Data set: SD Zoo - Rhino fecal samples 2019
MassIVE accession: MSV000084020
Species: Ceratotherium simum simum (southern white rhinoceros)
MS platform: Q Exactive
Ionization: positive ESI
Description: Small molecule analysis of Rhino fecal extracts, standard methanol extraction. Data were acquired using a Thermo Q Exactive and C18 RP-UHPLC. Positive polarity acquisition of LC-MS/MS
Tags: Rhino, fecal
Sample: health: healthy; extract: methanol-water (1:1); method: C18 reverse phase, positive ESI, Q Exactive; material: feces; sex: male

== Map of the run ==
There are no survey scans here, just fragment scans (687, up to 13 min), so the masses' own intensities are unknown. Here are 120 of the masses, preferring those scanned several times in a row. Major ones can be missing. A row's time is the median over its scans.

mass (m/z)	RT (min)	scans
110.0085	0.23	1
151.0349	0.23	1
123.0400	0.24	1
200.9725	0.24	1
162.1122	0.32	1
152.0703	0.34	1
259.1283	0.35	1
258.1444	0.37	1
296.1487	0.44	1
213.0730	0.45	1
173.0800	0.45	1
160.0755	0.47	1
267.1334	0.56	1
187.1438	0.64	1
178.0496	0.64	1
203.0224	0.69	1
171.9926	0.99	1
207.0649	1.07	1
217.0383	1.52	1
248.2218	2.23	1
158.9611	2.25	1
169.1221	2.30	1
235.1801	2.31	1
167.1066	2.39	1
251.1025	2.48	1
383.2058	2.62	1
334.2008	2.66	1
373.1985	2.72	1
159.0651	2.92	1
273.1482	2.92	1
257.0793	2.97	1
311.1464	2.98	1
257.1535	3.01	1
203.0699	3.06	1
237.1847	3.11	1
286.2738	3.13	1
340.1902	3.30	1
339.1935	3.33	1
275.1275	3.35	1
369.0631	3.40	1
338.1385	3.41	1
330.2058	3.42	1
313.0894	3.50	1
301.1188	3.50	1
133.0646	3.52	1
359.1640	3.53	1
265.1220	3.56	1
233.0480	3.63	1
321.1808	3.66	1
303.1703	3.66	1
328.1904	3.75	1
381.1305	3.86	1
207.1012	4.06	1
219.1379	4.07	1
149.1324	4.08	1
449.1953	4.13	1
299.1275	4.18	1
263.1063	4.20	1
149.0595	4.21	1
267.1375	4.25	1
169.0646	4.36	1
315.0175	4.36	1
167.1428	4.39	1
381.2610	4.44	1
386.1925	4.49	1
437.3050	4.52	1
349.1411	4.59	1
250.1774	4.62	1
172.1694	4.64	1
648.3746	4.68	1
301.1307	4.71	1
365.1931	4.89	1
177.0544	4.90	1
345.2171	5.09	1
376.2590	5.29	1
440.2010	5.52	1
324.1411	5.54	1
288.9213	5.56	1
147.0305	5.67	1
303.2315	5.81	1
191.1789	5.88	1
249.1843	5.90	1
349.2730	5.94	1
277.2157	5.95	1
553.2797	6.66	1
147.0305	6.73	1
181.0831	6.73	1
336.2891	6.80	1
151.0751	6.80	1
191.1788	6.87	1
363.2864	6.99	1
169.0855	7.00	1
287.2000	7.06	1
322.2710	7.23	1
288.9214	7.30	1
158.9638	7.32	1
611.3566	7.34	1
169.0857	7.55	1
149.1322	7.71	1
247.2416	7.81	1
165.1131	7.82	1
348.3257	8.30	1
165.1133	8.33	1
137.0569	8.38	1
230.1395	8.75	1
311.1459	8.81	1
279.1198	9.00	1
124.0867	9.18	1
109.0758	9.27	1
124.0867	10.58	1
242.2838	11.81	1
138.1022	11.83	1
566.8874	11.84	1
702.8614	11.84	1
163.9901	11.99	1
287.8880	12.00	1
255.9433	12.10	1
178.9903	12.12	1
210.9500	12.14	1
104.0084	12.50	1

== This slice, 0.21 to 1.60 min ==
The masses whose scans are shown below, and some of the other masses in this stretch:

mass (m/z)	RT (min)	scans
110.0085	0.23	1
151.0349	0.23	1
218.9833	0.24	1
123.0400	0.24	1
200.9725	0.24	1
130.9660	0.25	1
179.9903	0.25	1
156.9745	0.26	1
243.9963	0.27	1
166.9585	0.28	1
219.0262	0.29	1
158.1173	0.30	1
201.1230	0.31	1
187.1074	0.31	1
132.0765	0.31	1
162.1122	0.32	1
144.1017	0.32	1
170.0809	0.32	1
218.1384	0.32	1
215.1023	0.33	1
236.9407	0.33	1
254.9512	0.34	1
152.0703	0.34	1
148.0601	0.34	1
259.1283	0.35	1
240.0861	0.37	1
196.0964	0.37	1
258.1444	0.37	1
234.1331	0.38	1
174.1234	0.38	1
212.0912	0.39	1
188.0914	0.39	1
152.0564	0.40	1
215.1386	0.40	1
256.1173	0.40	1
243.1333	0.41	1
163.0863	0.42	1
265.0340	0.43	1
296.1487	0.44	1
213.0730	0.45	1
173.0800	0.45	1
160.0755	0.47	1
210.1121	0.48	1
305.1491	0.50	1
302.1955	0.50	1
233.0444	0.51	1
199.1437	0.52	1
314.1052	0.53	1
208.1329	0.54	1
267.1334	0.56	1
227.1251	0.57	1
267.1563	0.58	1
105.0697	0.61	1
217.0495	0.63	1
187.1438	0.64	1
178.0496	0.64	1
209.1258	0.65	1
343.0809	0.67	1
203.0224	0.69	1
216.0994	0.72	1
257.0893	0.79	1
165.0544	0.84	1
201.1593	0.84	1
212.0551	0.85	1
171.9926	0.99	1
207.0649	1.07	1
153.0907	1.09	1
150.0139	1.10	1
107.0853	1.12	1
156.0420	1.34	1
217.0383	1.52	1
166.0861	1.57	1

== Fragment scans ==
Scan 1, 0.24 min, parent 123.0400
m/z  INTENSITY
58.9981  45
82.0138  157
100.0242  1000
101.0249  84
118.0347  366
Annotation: Reads as magnesium adduct ion (MgC4H7N2O+).

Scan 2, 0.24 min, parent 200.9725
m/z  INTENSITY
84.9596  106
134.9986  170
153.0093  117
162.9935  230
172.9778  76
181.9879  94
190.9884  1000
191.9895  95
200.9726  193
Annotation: Reads as magnesium adduct ion (MgC8H3NO2S+).

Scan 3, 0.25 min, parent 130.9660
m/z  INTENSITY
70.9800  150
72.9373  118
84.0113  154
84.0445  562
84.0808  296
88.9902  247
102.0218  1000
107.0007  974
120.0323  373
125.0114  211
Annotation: Reads as iron adduct ion (FeC2H5NO2+). This scan alone may not settle the call.

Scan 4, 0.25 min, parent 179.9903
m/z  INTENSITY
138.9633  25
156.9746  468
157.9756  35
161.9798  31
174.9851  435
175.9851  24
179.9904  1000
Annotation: Likely inorganic or metal-containing ion.

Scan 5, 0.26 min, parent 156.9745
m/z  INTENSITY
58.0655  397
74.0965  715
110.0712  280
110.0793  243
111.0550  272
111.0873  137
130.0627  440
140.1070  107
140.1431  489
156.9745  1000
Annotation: Unassigned.

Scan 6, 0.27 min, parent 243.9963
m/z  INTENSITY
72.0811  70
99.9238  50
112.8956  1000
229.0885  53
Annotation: Likely inorganic or metal-containing ion.

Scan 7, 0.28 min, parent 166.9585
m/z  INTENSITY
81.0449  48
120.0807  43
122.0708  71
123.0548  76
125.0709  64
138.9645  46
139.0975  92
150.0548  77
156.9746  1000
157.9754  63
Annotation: Unknown.

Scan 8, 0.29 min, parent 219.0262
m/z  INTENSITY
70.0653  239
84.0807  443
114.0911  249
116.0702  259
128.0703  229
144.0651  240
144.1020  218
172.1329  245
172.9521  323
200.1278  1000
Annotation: Fragments with one fitting formula: 70.0653 C4H8N+.

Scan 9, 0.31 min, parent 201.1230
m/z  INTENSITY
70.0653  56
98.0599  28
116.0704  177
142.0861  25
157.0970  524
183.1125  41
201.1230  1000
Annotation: Best ion formula, uncertain: C9H17N2O3+.
Assigned peaks: 70.0653: C4H8N+ | 98.0599: C5H8NO+ | 116.0704: C5H10NO2+ loss of C4H7NO | 142.0861: C7H12NO2+ loss of C2H5NO | 157.0970: C7H13N2O2+ loss of C2H4O | 183.1125: C9H15N2O2+ loss of H2O | 201.1230: C9H17N2O3+ (precursor)

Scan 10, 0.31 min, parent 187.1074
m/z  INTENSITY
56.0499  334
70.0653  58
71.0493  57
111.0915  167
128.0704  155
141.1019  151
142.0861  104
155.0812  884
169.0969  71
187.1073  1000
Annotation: Ion formula C8H15N2O3+; adduct and structure open.
Assigned peaks: 56.0499: C3H6N+ | 70.0653: C4H8N+ | 71.0493: C4H7O+ | 111.0915: C6H11N2+ loss of C2H4O3 | 128.0704: C6H10NO2+ loss of C2H5NO | 141.1019: C7H13N2O+ loss of CH2O2 | 142.0861: C7H12NO2+ loss of CH3NO | 155.0812: C7H11N2O2+ loss of CH4O | 169.0969: C8H13N2O2+ loss of H2O | 187.1073: C8H15N2O3+ (precursor)

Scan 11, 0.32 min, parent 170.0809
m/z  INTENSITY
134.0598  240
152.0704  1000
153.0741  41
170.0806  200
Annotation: [M+H]+ of C8H11NO3: pyridoxine, Cc1ncc(CO)c(CO)c1O. Likely class: Pyridines and derivatives.
Possible structures for C8H11NO3 [M+H]+ (probability): pyridoxine, Cc1ncc(CO)c(CO)c1O 90% | something else 10%
Assigned peaks: 134.0598: C8H8NO+ loss of 2 H2O | 152.0704: C8H10NO2+ loss of H2O | 170.0806: C8H12NO3+ (precursor)

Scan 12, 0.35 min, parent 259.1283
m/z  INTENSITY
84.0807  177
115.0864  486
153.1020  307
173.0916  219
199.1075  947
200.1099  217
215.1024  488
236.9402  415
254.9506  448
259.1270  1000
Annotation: C11H19N2O5+; most likely C11H18N2O5 as [M+H]+. No structure assigned. Likely class: Carboxylic acids and derivatives.
Assigned peaks: 84.0807: C5H10N+ | 115.0864: C5H11N2O+ | 153.1020: C8H13N2O+ | 173.0916: C7H13N2O3+ loss of C4H6O2 | 199.1075: C9H15N2O3+ loss of C2H4O2 | 215.1024: C9H15N2O4+ loss of C2H4O | 259.1270: C11H19N2O5+ (precursor)

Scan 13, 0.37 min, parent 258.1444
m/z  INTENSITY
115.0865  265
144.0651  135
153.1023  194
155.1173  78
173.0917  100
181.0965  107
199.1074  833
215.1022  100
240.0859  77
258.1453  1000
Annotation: C11H20N3O4+; most likely C11H19N3O4 as [M+H]+. No structure assigned. Likely class: Carboxylic acids and derivatives.
Assigned peaks: 115.0865: C5H11N2O+ | 144.0651: C6H10NO3+ | 153.1023: C8H13N2O+ | 155.1173: C8H15N2O+ | 173.0917: C7H13N2O3+ loss of C4H7NO | 181.0965: C9H13N2O2+ loss of C2H7NO2 | 199.1074: C9H15N2O3+ loss of C2H5NO | 215.1022: C9H15N2O4+ loss of C2H5N | 258.1453: C11H20N3O4+ (precursor)

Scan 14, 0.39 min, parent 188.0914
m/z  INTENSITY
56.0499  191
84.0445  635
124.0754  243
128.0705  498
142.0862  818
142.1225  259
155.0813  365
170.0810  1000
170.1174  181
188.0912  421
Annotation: C8H14NO4+; most likely C8H13NO4 as [M+H]+. No structure assigned.
Assigned peaks: 56.0499: C3H6N+ | 84.0445: C4H6NO+ | 124.0754: C7H10NO+ loss of CH2O2 + H2O | 128.0705: C6H10NO2+ loss of C2H4O2 | 142.0862: C7H12NO2+ loss of CH2O2 | 170.0810: C8H12NO3+ loss of H2O | 188.0912: C8H14NO4+ (precursor)

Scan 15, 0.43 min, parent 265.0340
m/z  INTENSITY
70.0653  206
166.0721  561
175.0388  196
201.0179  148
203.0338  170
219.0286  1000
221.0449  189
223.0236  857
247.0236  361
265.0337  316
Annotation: Precursor loses H2O to 247.0236, C2H2O to 223.0236, CO2 to 221.0449, CH2O2 to 219.0286.

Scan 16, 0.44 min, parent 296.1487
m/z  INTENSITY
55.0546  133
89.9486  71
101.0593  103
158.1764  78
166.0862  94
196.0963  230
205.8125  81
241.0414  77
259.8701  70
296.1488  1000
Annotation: Best ion formula, uncertain: C15H22NO5+.
Assigned peaks: 55.0546: C4H7+ | 101.0593: C5H9O2+ | 166.0862: C9H12NO2+ | 196.0963: C10H14NO3+ | 296.1488: C15H22NO5+ (precursor)

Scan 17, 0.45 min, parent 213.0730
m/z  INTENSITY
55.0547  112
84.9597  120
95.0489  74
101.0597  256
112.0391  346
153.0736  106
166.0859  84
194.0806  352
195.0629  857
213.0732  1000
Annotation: Best ion formula, uncertain: C8H14NaO5+.
Assigned peaks: 55.0547: C4H7+ | 95.0489: C6H7O+ | 101.0597: C5H9O2+ | 195.0629: C8H12NaO4+ loss of H2O | 213.0732: C8H14NaO5+ (precursor)

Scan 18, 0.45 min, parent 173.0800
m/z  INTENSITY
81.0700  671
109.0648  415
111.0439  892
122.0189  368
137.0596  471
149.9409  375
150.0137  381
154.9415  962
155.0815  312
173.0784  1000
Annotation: Precursor loses 2 H2O to 137.0596, CH2O2 + H2O to 109.0648. Fragments with one fitting formula: 111.0439 C6H7O2+, 109.0648 C7H9O+, 81.0700 C6H9+.

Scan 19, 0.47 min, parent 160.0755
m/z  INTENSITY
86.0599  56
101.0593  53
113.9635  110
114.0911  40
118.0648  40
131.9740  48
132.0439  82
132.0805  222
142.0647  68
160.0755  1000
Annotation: Ion formula C10H10NO+; adduct and structure open.
Assigned peaks: 118.0648: C8H8N+ loss of C2H2O | 132.0439: C8H6NO+ loss of C2H4 | 132.0805: C9H10N+ loss of CO | 142.0647: C10H8N+ loss of H2O | 160.0755: C10H10NO+ (precursor)

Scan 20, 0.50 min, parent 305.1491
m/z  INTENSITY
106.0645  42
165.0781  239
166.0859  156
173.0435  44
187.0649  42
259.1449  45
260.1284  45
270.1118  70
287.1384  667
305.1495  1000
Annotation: Ion formula C16H21N2O4+; adduct and structure open.
Assigned peaks: 106.0645: C7H8N+ | 165.0781: C9H11NO2+• | 166.0859: C9H12NO2+ | 260.1284: C15H18NO3+ loss of CH3NO | 270.1118: C16H16NO3+ loss of H2O + NH3 | 287.1384: C16H19N2O3+ loss of H2O | 305.1495: C16H21N2O4+ (precursor)

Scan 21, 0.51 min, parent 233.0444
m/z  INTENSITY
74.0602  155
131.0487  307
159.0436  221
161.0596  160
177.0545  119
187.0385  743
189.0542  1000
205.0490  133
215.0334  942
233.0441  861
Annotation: C12H9O5+; most likely C12H8O5 as [M+H]+. No structure assigned.
Possible structures for C12H8O5 [M+H]+ (probability): 2-(5-hydroxy-1,4-dioxonaphthalen-2-yl)acetic acid, O=C(O)CC1=CC(=O)c2c(O)cccc2C1=O 9% | 3-(6-hydroxy-4-oxochromen-3-yl)prop-2-enoic acid, O=C(O)C=Cc1coc2ccc(O)cc2c1=O 3% | something else 88%
Assigned peaks: 131.0487: C9H7O+ | 159.0436: C10H7O2+ loss of C2H2O3 | 161.0596: C10H9O2+ loss of C2O3 | 177.0545: C10H9O3+ loss of C2O2 | 187.0385: C11H7O3+ loss of CH2O2 | 189.0542: C11H9O3+ loss of CO2 | 205.0490: C11H9O4+ loss of CO | 215.0334: C12H7O4+ loss of H2O | 233.0441: C12H9O5+ (precursor)

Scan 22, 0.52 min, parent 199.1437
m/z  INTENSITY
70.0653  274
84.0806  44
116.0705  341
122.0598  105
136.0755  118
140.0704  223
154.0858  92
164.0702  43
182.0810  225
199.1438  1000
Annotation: Ion formula C10H19N2O2+; adduct and structure open.
Possible structures for C10H15NO2 [M+NH4]+ (probability): Etilefrine, CCNCC(O)c1cccc(O)c1 46% | Oxilofrine, CNC(C)C(O)c1ccc(O)cc1 8% | something else 46%
Assigned peaks: 70.0653: C4H8N+ | 84.0806: C5H10N+ | 116.0705: C5H10NO2+ loss of C5H9N | 122.0598: C7H8NO+ | 136.0755: C8H10NO+ | 140.0704: C7H10NO2+ loss of C3H9N | 154.0858: C8H12NO2+ loss of C2H7N | 199.1438: C10H19N2O2+ (precursor)

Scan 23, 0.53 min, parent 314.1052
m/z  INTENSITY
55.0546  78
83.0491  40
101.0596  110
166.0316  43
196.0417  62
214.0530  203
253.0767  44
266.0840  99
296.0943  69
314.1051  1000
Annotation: C14H20NO5S+; most likely C14H19NO5S as [M+H]+. No structure assigned.
Assigned peaks: 55.0546: C4H7+ | 83.0491: C5H7O+ | 101.0596: C5H9O2+ | 166.0316: C8H8NOS+ | 196.0417: C9H10NO2S+ | 214.0530: C9H12NO3S+ | 253.0767: C12H15NO3S+• | 266.0840: C13H16NO3S+ loss of CH4O2 | 296.0943: C14H18NO4S+ loss of H2O | 314.1051: C14H20NO5S+ (precursor)

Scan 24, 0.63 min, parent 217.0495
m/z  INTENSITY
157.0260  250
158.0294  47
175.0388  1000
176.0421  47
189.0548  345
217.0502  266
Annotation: Best ion formula, uncertain: C12H9O4+.
Assigned peaks: 175.0388: C10H7O3+ loss of C2H2O | 189.0548: C11H9O3+ loss of CO | 217.0502: C12H9O4+ (precursor)

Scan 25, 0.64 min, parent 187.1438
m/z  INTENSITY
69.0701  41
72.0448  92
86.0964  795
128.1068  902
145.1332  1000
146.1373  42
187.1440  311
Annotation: Neutral formula C9H18N2O2 ([M+H]+); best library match N-(5-acetamidopentyl)acetamide, SMILES CC(=O)NCCCCCNC(C)=O. Belongs to Organic acids and derivatives / Carboxylic acids and derivatives.
Assigned peaks: 69.0701: C5H9+ | 72.0448: C3H6NO+ | 86.0964: C5H12N+ | 128.1068: C7H14NO+ from *CCCCCNC(C)=O | 145.1332: C7H17N2O+ loss of C2H2O | 187.1440: C9H19N2O2+ (precursor)

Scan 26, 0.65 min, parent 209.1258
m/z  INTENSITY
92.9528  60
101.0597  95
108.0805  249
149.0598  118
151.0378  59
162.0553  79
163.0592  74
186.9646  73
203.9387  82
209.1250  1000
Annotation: Elutes with scan 25, and the two masses fit one molecule, C9H18N2O2, as [M+H]+ there and [M+Na]+ here. So this ion is probably C9H18N2NaO2+.

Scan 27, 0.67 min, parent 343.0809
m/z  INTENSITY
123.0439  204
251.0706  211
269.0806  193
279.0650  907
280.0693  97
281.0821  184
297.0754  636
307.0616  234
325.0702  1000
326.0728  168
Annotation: Ion formula C18H15O7+; adduct and structure open.
Assigned peaks: 123.0439: C7H7O2+ | 251.0706: C16H11O3+ loss of C2H4O4 | 269.0806: C16H13O4+ loss of C2H2O3 | 279.0650: C17H11O4+ loss of CH2O2 + H2O | 297.0754: C17H13O5+ loss of CH2O2 | 325.0702: C18H13O6+ loss of H2O

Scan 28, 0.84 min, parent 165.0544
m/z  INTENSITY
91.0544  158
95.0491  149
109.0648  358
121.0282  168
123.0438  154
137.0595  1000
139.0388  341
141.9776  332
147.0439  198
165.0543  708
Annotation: Ion formula C9H9O3+; adduct and structure open.
Assigned peaks: 91.0544: C7H7+ loss of C2H2O3 | 95.0491: C6H7O+ loss of C3H2O2 | 109.0648: C7H9O+ loss of C2O2 | 121.0282: C7H5O2+ loss of C2H4O | 123.0438: C7H7O2+ loss of C2H2O | 137.0595: C8H9O2+ loss of CO | 139.0388: C7H7O3+ loss of C2H2 | 147.0439: C9H7O2+ loss of H2O | 165.0543: C9H9O3+ (precursor)

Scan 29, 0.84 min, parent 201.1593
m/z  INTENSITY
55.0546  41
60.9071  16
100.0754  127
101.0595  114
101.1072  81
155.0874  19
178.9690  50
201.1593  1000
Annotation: C10H21N2O2+; most likely C10H20N2O2 as [M+H]+. No structure assigned.
Assigned peaks: 55.0546: C4H7+ | 100.0754: C5H10NO+ | 101.0595: C5H9O2+ | 101.1072: C5H13N2+ | 201.1593: C10H21N2O2+ (precursor)

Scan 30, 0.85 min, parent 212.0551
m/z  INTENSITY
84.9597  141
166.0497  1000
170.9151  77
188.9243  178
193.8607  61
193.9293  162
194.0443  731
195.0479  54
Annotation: C9H10NO5+; most likely C9H9NO5 as [M+H]+. No structure assigned.
Possible structures for C9H9NO5 [M+H]+ (probability): DIMBOA, COc1ccc2c(c1)OC(O)C(=O)N2O 35% | 4-(3,5-dihydroxy-2-pyridinyl)-4-oxobutanoic acid, O=C(O)CCC(=O)c1ncc(O)cc1O 4% | O=C(O)CNc1cc(C(=O)O)ccc1O (in silico) 3% | something else 58%
Assigned peaks: 166.0497: C8H8NO3+ loss of CH2O2 | 194.0443: C9H8NO4+ loss of H2O

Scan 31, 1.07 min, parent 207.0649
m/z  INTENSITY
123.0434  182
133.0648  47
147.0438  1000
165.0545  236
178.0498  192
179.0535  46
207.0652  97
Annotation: Ion formula C11H11O4+; adduct and structure open.
Possible structures for C11H10O4 [M+H]+ (probability): Cinnamic acid, p-hydroxy-, acetate, CC(=O)Oc1ccc(C=CC(=O)O)cc1 12% | acetyl (E)-3-(4-hydroxyphenyl)prop-2-enoate, CC(=O)OC(=O)C=Cc1ccc(O)cc1 3% | something else 85%
Assigned peaks: 123.0434: C7H7O2+ loss of C4H4O2 | 133.0648: C9H9O+ loss of C2H2O3 | 147.0438: C9H7O2+ loss of C2H4O2 | 165.0545: C9H9O3+ loss of C2H2O | 207.0652: C11H11O4+ (precursor)

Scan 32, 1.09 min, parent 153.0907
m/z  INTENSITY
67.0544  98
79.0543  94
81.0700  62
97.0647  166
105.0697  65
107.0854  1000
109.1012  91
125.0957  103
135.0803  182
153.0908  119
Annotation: Ion formula C9H13O2+; adduct and structure open.
Assigned peaks: 67.0544: C5H7+ loss of C4H6O2 | 79.0543: C6H7+ loss of C3H6O2 | 81.0700: C6H9+ loss of C3H4O2 | 97.0647: C6H9O+ loss of C3H4O | 105.0697: C8H9+ loss of CH4O2 | 107.0854: C8H11+ loss of CH2O2 | 109.1012: C8H13+ loss of CO2 | 125.0957: C8H13O+ loss of CO | 135.0803: C9H11O+ loss of H2O | 153.0908: C9H13O2+ (precursor)

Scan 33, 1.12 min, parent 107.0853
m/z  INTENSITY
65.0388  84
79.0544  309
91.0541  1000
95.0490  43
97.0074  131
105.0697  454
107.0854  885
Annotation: Ion formula C8H11+; adduct and structure open.
Assigned peaks: 65.0388: C5H5+ loss of C3H6 | 79.0544: C6H7+ loss of C2H4 | 91.0541: C7H7+ loss of CH4 | 107.0854: C8H11+ (precursor)

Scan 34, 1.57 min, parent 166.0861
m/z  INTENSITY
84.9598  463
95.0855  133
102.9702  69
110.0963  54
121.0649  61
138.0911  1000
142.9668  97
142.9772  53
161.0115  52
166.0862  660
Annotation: Ion formula C9H12NO2+; adduct and structure open.
Assigned peaks: 95.0855: C7H11+ loss of C2HNO2 | 110.0963: C7H12N+ loss of C2O2 | 121.0649: C8H9O+ loss of CH3NO | 138.0911: C8H12NO+ loss of CO | 166.0862: C9H12NO2+ (precursor)

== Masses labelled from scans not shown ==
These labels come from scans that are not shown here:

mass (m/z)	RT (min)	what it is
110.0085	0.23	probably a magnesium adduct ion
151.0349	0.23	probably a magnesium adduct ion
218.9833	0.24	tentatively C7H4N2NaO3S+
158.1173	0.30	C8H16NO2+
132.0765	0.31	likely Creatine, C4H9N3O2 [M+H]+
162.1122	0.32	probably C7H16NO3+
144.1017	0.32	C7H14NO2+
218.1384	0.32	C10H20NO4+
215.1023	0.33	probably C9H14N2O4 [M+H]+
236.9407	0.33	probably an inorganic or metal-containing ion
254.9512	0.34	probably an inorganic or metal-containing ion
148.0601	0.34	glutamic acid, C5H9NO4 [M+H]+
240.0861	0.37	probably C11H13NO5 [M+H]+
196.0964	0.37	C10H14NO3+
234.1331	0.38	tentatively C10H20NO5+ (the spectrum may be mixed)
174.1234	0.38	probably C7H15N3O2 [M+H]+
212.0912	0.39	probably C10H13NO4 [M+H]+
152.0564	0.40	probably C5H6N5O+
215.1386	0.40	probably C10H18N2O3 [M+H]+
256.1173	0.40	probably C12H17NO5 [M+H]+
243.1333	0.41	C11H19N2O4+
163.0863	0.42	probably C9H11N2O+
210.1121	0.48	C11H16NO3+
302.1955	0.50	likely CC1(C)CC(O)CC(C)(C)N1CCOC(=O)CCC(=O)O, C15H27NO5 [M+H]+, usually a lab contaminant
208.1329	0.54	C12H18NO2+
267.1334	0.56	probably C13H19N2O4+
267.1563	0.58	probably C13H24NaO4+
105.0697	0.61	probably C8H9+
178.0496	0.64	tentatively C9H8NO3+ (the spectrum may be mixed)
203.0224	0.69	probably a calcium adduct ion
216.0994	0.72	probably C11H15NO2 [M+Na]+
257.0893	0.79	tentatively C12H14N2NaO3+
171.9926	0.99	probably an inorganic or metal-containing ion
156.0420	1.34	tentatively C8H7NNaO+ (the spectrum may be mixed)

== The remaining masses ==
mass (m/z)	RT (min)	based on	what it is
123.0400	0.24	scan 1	probably a magnesium adduct ion
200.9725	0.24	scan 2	probably a magnesium adduct ion
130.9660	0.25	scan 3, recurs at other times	probably an iron adduct ion (perhaps background, or a peak's tail)
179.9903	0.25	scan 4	probably an inorganic or metal-containing ion
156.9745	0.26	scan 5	unassigned
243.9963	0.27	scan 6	probably an inorganic or metal-containing ion
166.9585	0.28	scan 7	unassigned
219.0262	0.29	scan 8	unassigned
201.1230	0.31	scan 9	tentatively C9H17N2O3+
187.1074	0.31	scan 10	C8H15N2O3+
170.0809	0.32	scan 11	pyridoxine, C8H11NO3 [M+H]+
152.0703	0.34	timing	probably [M+H-H2O]+ of the molecule that gives 170.0809 (pyridoxine)
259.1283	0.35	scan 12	probably C11H18N2O5 [M+H]+
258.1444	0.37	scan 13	probably C11H19N3O4 [M+H]+
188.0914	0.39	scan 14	probably C8H13NO4 [M+H]+
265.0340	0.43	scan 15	unassigned
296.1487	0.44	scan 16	tentatively C15H22NO5+
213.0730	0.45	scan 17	tentatively C8H14NaO5+
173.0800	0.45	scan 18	unassigned
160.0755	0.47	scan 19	C10H10NO+
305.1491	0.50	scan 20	C16H21N2O4+
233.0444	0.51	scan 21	probably C12H8O5 [M+H]+
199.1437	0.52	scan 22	C10H19N2O2+
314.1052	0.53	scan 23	probably C14H19NO5S [M+H]+
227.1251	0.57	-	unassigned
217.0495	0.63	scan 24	tentatively C12H9O4+
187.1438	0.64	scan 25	putatively N-(5-acetamidopentyl)acetamide, C9H18N2O2 [M+H]+
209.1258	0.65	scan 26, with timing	probably [M+Na]+ of the molecule that gives 187.1438 (putatively N-(5-acetamidopentyl)acetamide)
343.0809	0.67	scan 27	C18H15O7+
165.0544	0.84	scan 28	C9H9O3+
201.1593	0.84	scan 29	probably C10H20N2O2 [M+H]+
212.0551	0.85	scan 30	probably C9H9NO5 [M+H]+
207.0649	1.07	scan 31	C11H11O4+
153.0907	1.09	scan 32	C9H13O2+
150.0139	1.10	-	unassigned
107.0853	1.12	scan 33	C8H11+
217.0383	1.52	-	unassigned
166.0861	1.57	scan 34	C9H12NO2+

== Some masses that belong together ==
- At 0.32 min, 2 masses probably come from one molecule, pyridoxine (C8H11NO3): 170.0809 [M+H]+ and 152.0703 [M+H-H2O]+.
- At 0.64 min, 2 masses probably come from one molecule, putatively N-(5-acetamidopentyl)acetamide (C9H18N2O2): 187.1438 [M+H]+ and 209.1258 [M+Na]+.